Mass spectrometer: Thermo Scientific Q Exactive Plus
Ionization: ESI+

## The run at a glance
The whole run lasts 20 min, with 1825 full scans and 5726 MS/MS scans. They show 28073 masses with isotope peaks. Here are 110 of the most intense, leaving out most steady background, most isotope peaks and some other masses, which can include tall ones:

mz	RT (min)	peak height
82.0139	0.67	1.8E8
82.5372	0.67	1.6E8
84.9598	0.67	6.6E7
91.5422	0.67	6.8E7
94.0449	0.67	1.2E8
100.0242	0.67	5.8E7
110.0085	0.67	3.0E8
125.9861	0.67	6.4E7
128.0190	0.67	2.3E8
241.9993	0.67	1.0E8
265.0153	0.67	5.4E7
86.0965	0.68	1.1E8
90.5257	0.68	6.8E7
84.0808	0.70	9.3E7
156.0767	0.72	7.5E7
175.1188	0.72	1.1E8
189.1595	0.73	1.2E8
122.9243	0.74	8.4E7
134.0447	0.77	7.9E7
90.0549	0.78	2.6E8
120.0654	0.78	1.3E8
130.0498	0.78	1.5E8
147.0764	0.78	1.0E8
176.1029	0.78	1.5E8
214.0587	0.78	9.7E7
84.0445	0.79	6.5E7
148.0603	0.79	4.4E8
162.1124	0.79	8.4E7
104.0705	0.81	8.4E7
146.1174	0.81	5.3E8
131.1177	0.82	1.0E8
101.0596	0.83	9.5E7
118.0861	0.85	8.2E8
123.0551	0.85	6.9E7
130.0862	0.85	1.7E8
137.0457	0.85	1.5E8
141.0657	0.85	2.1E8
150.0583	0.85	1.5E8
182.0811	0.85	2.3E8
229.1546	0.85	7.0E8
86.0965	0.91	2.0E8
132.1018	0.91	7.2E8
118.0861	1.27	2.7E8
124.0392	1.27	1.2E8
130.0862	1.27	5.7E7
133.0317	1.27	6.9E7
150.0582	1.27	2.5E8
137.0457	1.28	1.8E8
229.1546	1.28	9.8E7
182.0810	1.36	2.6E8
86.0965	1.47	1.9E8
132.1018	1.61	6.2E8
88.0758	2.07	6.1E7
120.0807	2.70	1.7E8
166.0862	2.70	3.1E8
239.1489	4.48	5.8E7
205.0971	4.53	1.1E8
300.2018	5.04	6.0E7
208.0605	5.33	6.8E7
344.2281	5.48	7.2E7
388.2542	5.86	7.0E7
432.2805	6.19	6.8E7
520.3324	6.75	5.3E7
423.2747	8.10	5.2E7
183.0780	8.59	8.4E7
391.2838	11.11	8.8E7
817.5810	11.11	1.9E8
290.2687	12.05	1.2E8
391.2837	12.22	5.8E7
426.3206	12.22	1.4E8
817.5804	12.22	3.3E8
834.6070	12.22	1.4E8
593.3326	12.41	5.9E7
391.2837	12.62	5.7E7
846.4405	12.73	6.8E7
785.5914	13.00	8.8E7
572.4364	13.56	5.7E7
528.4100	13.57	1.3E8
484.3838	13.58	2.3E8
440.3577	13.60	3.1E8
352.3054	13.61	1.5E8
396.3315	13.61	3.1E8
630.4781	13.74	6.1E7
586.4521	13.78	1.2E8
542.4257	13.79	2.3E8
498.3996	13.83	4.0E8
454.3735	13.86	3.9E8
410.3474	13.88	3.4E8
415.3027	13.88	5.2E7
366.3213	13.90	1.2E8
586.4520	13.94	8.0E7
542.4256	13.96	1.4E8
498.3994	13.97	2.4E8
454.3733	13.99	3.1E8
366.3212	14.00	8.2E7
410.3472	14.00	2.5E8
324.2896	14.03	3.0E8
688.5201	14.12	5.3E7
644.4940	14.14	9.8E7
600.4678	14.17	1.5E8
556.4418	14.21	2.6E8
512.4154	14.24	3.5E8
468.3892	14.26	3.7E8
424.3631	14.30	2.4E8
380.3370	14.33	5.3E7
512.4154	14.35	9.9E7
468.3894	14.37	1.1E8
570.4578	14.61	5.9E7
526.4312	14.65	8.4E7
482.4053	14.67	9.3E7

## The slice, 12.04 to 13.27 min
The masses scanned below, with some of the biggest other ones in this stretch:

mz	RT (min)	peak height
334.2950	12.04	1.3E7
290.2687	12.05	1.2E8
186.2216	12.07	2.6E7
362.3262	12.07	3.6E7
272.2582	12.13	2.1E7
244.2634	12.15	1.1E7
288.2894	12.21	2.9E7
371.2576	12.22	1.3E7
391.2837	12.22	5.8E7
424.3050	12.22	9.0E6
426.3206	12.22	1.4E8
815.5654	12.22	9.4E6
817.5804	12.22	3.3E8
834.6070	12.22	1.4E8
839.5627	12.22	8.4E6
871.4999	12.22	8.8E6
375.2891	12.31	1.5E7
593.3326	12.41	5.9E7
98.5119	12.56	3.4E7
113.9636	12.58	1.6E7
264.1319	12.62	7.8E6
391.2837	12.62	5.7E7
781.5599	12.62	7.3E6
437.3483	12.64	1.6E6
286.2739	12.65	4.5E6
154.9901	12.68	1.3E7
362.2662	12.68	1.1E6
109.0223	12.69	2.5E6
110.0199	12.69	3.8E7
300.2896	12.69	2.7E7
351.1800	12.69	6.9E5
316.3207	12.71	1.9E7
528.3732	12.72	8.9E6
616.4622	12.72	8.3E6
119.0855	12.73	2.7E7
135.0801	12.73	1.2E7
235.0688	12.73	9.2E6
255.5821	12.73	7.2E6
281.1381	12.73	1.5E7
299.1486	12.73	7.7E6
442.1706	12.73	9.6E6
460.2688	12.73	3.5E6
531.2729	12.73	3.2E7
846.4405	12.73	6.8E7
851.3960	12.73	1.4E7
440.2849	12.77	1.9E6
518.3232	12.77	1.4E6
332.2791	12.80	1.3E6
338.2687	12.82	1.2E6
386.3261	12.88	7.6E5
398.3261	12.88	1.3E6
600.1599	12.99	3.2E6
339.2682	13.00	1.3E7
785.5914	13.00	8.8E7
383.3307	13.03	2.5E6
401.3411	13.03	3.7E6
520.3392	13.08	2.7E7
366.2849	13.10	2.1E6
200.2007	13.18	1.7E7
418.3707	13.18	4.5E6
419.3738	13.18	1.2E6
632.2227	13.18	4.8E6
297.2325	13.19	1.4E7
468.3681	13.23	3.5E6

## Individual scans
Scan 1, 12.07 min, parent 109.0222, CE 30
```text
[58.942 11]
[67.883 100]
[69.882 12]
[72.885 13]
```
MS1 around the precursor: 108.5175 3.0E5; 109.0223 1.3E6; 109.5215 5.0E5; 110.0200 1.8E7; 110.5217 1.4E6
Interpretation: Likely inorganic or metal-containing ion. (p = 0.65) The spectrum may be mixed.

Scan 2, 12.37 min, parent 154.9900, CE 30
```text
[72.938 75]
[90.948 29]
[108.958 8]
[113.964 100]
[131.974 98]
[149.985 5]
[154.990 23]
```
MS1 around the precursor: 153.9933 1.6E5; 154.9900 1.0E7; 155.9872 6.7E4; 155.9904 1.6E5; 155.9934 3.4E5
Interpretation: Likely inorganic or metal-containing ion. (p = 0.80)

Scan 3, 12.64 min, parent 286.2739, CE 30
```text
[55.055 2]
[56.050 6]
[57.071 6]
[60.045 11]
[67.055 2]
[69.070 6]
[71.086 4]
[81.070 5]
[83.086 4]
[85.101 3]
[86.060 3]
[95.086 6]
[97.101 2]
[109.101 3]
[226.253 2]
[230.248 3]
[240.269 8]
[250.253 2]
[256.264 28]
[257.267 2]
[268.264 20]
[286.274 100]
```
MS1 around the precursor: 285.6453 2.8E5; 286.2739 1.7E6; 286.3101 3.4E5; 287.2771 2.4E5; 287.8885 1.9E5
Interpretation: Composition C17H36NO2+; not identified further. (p = 1.00).
Fragment ions:
- 55.055: C4H7+
- 56.050: C3H6N+
- 57.071: C4H9+
- 60.045: C2H6NO+
- 67.055: C5H7+
- 69.070: C5H9+
- 71.086: C5H11+
- 81.070: C6H9+
- 83.086: C6H11+
- 85.101: C6H13+
- 86.060: C4H8NO+
- 95.086: C7H11+
- 97.101: C7H13+
- 109.101: C8H13+
- 226.253: C15H32N+
- 230.248: C14H32NO+
- 240.269: C16H34N+
- 250.253: C17H32N+
- 256.264: C16H34NO+
- 268.264: C17H34NO+
- 286.274: C17H36NO2+ precursor

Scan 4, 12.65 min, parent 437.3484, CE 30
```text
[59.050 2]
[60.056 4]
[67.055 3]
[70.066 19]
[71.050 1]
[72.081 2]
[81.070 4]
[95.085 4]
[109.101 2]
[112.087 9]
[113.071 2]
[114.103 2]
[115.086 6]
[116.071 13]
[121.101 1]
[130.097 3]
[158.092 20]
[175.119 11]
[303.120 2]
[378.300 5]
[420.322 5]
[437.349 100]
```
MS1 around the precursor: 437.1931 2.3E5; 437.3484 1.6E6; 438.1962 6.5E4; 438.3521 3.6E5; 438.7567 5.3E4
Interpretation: Likely formula C24H44N4O3 ([M+H]+, ion C24H45N4O3+). (p = 0.99).
Fragment ions:
- 59.050: C3H7O+
- 67.055: C5H7+
- 70.066: C4H8N+
- 71.050: C4H7O+
- 72.081: C4H10N+
- 81.070: C6H9+
- 95.085: C7H11+
- 109.101: C8H13+
- 112.087: C5H10N3+
- 113.071: C5H9N2O+
- 114.103: C5H12N3+
- 115.086: C5H11N2O+
- 116.071: C5H10NO2+
- 121.101: C9H13+
- 130.097: C5H12N3O+
- 158.092: C6H12N3O2+
- 175.119: C6H15N4O2+
- 378.300: C23H40NO3+
- 420.322: C24H42N3O3+
- 437.349: C24H45N4O3+ precursor

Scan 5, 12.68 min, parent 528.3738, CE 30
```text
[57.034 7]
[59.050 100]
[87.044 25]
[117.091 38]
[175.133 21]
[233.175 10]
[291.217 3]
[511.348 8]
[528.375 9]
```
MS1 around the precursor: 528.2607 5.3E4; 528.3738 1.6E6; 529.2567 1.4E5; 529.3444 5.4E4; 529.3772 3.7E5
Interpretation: Likely formula C25H50O10 ([M+NH4]+, ion C25H54NO10+). (p = 0.82).
Fragment ions:
- 57.034: C3H5O+
- 59.050: C3H7O+
- 87.044: C4H7O2+
- 117.091: C6H13O2+
- 175.133: C9H19O3+
- 233.175: C12H25O4+
- 511.348: C25H51O10+
- 528.375: C25H54NO10+ precursor

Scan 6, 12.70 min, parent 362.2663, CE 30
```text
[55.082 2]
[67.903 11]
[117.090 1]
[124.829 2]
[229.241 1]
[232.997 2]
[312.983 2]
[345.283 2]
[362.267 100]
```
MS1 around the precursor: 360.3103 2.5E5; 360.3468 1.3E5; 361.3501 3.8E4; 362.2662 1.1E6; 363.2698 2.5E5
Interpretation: Ion formula probably C20H37NNaO3+. This ion alone may not settle the call.

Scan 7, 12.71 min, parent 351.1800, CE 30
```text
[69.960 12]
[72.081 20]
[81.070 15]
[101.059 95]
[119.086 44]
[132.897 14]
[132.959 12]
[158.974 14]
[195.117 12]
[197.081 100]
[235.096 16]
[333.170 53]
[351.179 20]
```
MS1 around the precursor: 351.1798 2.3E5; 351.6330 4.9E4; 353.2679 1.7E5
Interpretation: Ion formula probably C19H27O6+. (p = 0.65).
Fragment ions:
- 81.070: C6H9+
- 101.059: C5H9O2+
- 119.086: C9H11+
- 197.081: C10H13O4+
- 235.096: C13H15O4+
- 333.170: C19H25O5+
- 351.179: C19H27O6+ precursor

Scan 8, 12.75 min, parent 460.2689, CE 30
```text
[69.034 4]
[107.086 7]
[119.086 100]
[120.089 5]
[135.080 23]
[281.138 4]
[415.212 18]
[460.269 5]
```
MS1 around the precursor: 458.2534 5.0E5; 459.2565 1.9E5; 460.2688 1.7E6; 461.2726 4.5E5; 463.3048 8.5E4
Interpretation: The ion is best explained as C26H38NO6+.
Fragment ions:
- 69.034: C4H5O+
- 107.086: C8H11+
- 119.086: C9H11+
- 135.080: C9H11O+
- 281.138: C15H21O5+
- 415.212: C24H31O6+
- 460.269: C26H38NO6+ precursor

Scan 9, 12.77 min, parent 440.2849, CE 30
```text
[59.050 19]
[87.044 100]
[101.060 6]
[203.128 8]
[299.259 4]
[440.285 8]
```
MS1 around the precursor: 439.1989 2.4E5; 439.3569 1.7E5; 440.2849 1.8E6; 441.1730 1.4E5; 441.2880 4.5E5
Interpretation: Formula C20H38O9 ([M+NH4]+), rings plus double bonds: 2. No structure assigned.
Fragment ions:
- 59.050: C3H7O+
- 87.044: C4H7O2+
- 101.060: C5H9O2+
- 203.128: C10H19O4+
- 299.259: C18H35O3+
- 440.285: C20H42NO9+ precursor

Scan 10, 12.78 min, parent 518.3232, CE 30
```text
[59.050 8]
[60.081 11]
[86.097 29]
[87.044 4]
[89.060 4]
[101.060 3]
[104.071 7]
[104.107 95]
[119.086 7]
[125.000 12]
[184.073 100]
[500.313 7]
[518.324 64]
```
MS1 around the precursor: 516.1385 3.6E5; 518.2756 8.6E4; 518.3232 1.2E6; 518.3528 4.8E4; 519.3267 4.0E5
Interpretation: [M+H]+ of LPC 18:3, C26H48NO7P (rule-based lipid annotation).
Fragment ions:
- 59.050: C3H7O+
- 60.081: C3H10N+
- 86.097: C5H12N+
- 87.044: C4H7O2+
- 104.071: C4H10NO2+
- 104.107: C5H14NO+
- 119.086: C9H11+
- 125.000: C2H6O4P+
- 184.073: C5H15NO4P+
- 500.313: C26H47NO6P+
- 518.324: C26H49NO7P+ precursor

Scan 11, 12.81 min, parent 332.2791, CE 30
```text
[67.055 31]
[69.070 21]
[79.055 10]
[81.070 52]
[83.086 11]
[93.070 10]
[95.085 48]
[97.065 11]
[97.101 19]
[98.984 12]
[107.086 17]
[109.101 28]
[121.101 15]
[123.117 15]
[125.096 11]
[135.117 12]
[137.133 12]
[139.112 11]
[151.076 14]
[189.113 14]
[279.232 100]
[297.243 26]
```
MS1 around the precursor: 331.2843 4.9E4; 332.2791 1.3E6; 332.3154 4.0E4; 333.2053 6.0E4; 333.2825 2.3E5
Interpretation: Likely formula C18H34O4 ([M+NH4]+, ion C18H38NO4+). (p = 0.93). Class: Fatty Acyls.
Fragment ions:
- 67.055: C5H7+
- 69.070: C5H9+
- 79.055: C6H7+
- 81.070: C6H9+
- 83.086: C6H11+
- 93.070: C7H9+
- 95.085: C7H11+
- 97.065: C6H9O+
- 97.101: C7H13+
- 107.086: C8H11+
- 109.101: C8H13+
- 121.101: C9H13+
- 123.117: C9H15+
- 125.096: C8H13O+
- 135.117: C10H15+
- 137.133: C10H17+
- 139.112: C9H15O+
- 151.076: C9H11O2+
- 189.113: C9H17O4+
- 279.232: C18H31O2+
- 297.243: C18H33O3+

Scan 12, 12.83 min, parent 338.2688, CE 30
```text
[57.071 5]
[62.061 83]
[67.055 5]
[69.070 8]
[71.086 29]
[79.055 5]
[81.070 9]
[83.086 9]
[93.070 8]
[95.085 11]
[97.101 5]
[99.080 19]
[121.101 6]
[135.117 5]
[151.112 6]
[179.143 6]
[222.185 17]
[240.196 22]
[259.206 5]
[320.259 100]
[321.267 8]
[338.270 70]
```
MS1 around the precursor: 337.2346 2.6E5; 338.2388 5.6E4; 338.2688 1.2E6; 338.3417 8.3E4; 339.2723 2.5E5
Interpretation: Likely the lipid NAE 18:3;O (C20H35NO3, [M+H]+). (p = 0.81).
Fragment ions:
- 57.071: C4H9+
- 62.061: C2H8NO+
- 67.055: C5H7+
- 69.070: C5H9+
- 71.086: C5H11+
- 79.055: C6H7+
- 81.070: C6H9+
- 83.086: C6H11+
- 93.070: C7H9+
- 95.085: C7H11+
- 97.101: C7H13+
- 99.080: C6H11O+
- 121.101: C9H13+
- 135.117: C10H15+
- 151.112: C10H15O+
- 179.143: C12H19O+
- 222.185: C14H24NO+
- 240.196: C14H26NO2+
- 259.206: C18H27O+
- 320.259: C20H34NO2+
- 338.270: C20H36NO3+ precursor

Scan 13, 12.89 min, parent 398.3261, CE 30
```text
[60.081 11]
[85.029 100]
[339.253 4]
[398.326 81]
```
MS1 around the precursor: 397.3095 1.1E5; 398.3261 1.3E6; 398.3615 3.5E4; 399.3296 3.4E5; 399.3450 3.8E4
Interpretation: Fragments are those of a acylcarnitine. Mass fits CAR 16:1, C23H43NO4, as [M+H]+. Double-bond position and branching are not determined.
Fragment ions:
- 60.081: C3H10N+
- 85.029: C4H5O2+
- 339.253: C20H35O4+
- 398.326: C23H44NO4+ precursor

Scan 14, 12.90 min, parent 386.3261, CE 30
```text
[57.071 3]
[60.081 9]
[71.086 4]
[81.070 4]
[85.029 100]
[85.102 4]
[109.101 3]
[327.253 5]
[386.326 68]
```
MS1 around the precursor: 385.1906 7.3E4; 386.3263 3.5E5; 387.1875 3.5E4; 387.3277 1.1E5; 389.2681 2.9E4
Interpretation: [M+H]+ of CAR 15:0, C22H43NO4 (rule-based lipid annotation). The spectrum gives chain length, not branching or attachment site.
Fragment ions:
- 60.081: C3H10N+
- 85.029: C4H5O2+
- 327.253: C19H35O4+
- 386.326: C22H44NO4+ precursor

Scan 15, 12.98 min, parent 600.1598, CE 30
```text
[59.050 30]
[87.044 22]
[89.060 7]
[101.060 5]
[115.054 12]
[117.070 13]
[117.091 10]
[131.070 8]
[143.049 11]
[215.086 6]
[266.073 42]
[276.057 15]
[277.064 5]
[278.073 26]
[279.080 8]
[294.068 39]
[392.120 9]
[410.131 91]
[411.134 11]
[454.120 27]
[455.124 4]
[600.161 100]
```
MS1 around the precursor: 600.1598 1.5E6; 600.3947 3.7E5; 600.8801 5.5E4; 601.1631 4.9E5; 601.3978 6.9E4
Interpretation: Small ions: 131.070 C6H11O3+, 117.091 C6H13O2+, 117.070 C9H9+, 115.054 C9H7+, 101.060 C5H9O2+, 89.060 C4H9O2+, 87.044 C4H7O2+, 59.050 C3H7O+.

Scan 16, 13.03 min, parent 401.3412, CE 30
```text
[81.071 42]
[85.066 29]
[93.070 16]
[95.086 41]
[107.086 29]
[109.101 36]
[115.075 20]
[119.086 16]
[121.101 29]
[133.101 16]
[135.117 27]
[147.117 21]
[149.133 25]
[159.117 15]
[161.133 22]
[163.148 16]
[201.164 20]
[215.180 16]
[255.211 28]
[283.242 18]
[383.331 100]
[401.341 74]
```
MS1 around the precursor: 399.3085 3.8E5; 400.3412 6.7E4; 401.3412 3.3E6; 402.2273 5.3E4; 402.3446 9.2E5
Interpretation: Composition C27H45O2+; not identified further. (p = 0.99).
Fragment ions:
- 93.070: C7H9+
- 95.086: C7H11+
- 107.086: C8H11+
- 109.101: C8H13+
- 115.075: C6H11O2+
- 119.086: C9H11+
- 121.101: C9H13+
- 135.117: C10H15+
- 147.117: C11H15+
- 149.133: C11H17+
- 159.117: C12H15+
- 161.133: C12H17+
- 163.148: C12H19+
- 201.164: C15H21+
- 215.180: C16H23+
- 255.211: C19H27+
- 283.242: C21H31+
- 383.331: C27H43O+
- 401.341: C27H45O2+ precursor
Possible structures for C27H44O2 [M+H]+ (probability):
- CC(=CO)C(=O)CCC(C)C1CCC2C3CCC4CCCCC4(C)C3CCC12C (9%)
- CC(CCC1OC1(C)C)C1CCC2C3C=CC4CC(O)CCC4(C)C3CCC12C (6%)
- CC(CO)CC=C1OC2CC3C4CCC5CCCCC5(C)C4CCC3(C)C2C1C (3%)
- something else (82%)

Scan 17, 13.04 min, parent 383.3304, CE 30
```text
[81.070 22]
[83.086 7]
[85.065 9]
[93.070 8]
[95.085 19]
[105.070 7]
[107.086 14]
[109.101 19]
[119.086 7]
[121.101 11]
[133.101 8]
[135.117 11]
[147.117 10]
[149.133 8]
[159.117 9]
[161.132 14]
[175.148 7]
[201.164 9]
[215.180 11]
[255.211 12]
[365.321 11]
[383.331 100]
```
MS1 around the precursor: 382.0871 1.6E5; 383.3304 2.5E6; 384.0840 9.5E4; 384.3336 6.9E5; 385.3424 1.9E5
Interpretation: Elutes with scan 16, whose fragments include this mass, so it may be a piece formed before the scan. Without that clue: Composition C27H43O+; not identified further. (p = 1.00). Class: Steroids and steroid derivatives.
Fragment ions:
- 81.070: C6H9+
- 83.086: C6H11+
- 85.065: C5H9O+
- 93.070: C7H9+
- 95.085: C7H11+
- 105.070: C8H9+
- 107.086: C8H11+
- 109.101: C8H13+
- 119.086: C9H11+
- 121.101: C9H13+
- 135.117: C10H15+
- 147.117: C11H15+
- 149.133: C11H17+
- 159.117: C12H15+
- 161.132: C12H17+
- 175.148: C13H19+
- 201.164: C15H21+
- 215.180: C16H23+
- 255.211: C19H27+
- 365.321: C27H41+
- 383.331: C27H43O+ precursor

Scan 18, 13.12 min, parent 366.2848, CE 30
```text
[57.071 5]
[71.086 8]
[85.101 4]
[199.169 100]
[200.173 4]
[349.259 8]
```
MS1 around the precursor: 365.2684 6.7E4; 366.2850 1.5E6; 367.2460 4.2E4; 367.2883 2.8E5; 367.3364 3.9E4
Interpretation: Likely formula C18H36O6 ([M+NH4]+, ion C18H40NO6+). (p = 0.98).
Fragment ions:
- 57.071: C4H9+
- 71.086: C5H11+
- 85.101: C6H13+
- 199.169: C12H23O2+
- 349.259: C18H37O6+
Possible structures for C18H36O6 [M+NH4]+ (probability):
- 2-[2-[2-(2-hydroxyethoxy)ethoxy]ethoxy]ethyl decanoate, CCCCCCCCCC(=O)OCCOCCOCCOCCO (43%)
- something else (57%)

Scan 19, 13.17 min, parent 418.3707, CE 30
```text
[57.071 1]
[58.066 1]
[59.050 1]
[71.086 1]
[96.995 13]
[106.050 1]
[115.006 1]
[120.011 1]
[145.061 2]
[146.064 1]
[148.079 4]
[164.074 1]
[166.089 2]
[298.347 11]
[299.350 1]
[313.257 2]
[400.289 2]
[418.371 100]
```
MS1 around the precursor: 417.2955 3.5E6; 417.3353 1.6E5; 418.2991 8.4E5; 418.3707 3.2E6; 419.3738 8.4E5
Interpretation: Small ions: 145.061 C5H9N2O3+, 106.050 C3H8NO3+, 71.086 C5H11+.

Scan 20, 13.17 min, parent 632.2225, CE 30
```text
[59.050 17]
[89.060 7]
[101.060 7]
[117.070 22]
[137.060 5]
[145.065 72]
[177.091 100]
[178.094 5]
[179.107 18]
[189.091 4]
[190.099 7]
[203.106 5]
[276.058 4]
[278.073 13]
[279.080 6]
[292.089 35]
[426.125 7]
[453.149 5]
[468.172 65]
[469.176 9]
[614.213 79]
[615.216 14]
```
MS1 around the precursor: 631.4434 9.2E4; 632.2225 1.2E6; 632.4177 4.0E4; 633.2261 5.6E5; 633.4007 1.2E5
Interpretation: Losses from the precursor: H2O to 614.213. Candidate ion formulas, none certain: C24H44NO14P2+, score 0.82; C33H34N3O10+, score 0.11. The first would be C24H43NO14P2 as [M+H]+. Assuming C24H44NO14P2+: assigned product ions: 614.213 C24H42NO13P2+, 279.080 C21H11O+, 203.106 C13H15O2+, 189.091 C12H13O2+, 179.107 C11H15O2+, 177.091 C11H13O2+, 145.065 C10H9O+, 137.060 C8H9O2+, 117.070 C9H9+, 101.060 C5H9O2+, 89.060 C4H9O2+, 59.050 C3H7O+.

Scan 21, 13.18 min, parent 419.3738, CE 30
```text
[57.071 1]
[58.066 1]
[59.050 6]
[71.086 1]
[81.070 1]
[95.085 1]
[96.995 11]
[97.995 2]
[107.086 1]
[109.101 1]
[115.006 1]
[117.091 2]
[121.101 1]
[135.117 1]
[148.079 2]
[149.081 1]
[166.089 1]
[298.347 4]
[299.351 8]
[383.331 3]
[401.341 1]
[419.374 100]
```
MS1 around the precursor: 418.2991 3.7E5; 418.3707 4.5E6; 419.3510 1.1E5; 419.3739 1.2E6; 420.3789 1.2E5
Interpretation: Small ions: 135.117 C10H15+, 121.101 C9H13+, 117.091 C6H13O2+, 109.101 C8H13+, 107.086 C8H11+, 95.085 C7H11+, 81.070 C6H9+, 71.086 C5H11+, 59.050 C3H7O+, 58.066 C3H8N+, 57.071 C4H9+.

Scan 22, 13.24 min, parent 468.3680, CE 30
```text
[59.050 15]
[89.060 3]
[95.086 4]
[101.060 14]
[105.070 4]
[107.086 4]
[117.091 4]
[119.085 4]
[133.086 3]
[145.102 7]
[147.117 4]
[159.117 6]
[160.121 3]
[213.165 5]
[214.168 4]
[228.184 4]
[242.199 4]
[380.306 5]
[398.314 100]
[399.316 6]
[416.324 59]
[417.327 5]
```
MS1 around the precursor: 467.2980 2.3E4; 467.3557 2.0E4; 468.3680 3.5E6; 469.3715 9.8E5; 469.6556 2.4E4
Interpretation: Ion formula probably C27H50NO5+. Some main peaks are unassigned, so the spectrum may be mixed.

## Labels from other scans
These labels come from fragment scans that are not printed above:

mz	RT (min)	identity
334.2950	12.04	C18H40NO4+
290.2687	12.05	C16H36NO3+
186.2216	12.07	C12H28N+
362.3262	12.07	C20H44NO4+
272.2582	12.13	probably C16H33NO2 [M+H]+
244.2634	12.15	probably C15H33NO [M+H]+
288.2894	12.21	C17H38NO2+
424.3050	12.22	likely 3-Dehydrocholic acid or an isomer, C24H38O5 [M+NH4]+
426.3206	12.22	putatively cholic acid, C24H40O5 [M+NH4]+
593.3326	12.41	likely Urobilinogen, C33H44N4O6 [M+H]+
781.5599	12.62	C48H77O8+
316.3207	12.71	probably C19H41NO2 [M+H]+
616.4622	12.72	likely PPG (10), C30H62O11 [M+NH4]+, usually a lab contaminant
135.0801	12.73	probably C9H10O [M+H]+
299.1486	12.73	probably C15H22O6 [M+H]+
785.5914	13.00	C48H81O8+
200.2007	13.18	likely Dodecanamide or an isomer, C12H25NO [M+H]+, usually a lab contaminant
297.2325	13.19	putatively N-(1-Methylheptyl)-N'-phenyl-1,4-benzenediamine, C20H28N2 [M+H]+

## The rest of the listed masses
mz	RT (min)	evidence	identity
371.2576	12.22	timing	probably [M+H-2H2O]+ of the molecule that gives 424.3050 (likely 3-Dehydrocholic acid or an isomer)
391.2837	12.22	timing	probably [M+H-H2O]+ of the molecule that gives 426.3206 (putatively cholic acid)
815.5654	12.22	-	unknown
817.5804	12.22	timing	probably [2M+H]+ of the molecule that gives 426.3206 (putatively cholic acid)
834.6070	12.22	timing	probably [2M+NH4]+ of the molecule that gives 426.3206 (putatively cholic acid)
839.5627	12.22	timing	probably [2M+Na]+ of the molecule that gives 426.3206 (putatively cholic acid)
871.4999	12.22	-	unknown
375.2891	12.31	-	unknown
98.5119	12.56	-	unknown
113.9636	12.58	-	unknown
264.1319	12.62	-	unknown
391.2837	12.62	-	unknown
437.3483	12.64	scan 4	probably C24H44N4O3 [M+H]+
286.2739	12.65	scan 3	C17H36NO2+
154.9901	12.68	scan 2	probably an inorganic or metal-containing ion
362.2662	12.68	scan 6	tentatively C20H37NNaO3+
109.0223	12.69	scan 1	probably an inorganic or metal-containing ion
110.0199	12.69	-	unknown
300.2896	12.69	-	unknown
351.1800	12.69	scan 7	tentatively C19H27O6+
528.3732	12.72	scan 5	probably C25H50O10 [M+NH4]+
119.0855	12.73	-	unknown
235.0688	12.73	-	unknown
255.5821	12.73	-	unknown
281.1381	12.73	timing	probably [M+H-H2O]+ of the molecule that gives 299.1486 (C15H22O6)
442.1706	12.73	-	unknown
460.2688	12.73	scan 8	C26H38NO6+
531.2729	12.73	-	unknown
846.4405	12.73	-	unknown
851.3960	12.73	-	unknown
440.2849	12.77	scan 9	probably C20H38O9 [M+NH4]+
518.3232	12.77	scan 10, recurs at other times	LPC 18:3, C26H48NO7P [M+H]+ (perhaps background, or a peak's tail)
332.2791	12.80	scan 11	probably C18H34O4 [M+NH4]+
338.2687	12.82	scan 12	likely NAE 18:3;O, C20H35NO3 [M+H]+
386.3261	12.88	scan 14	CAR 15:0, C22H43NO4 [M+H]+
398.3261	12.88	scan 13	CAR 16:1, C23H43NO4 [M+H]+
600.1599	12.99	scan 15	unknown
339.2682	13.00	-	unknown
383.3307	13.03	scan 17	C27H43O+
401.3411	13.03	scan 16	C27H45O2+
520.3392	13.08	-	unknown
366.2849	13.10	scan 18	probably C18H36O6 [M+NH4]+
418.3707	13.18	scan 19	unknown
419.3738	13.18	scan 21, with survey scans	probably an isotope peak of 418.3707
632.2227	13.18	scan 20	unknown
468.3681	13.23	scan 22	tentatively C27H50NO5+ (the spectrum may be mixed)

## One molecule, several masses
- At 12.22 min, 5 masses probably come from one molecule, putatively cholic acid (C24H40O5): 426.3206 [M+NH4]+, 391.2837 [M+H-H2O]+, 817.5804 [2M+H]+, 839.5627 [2M+Na]+ and 834.6070 [2M+NH4]+.
- At 12.22 min, 2 masses probably come from one molecule, likely 3-Dehydrocholic acid or an isomer (C24H38O5): 424.3050 [M+NH4]+ and 371.2576 [M+H-2H2O]+.
- At 12.73 min, 2 masses probably come from one molecule, C15H22O6: 299.1486 [M+H]+ and 281.1381 [M+H-H2O]+.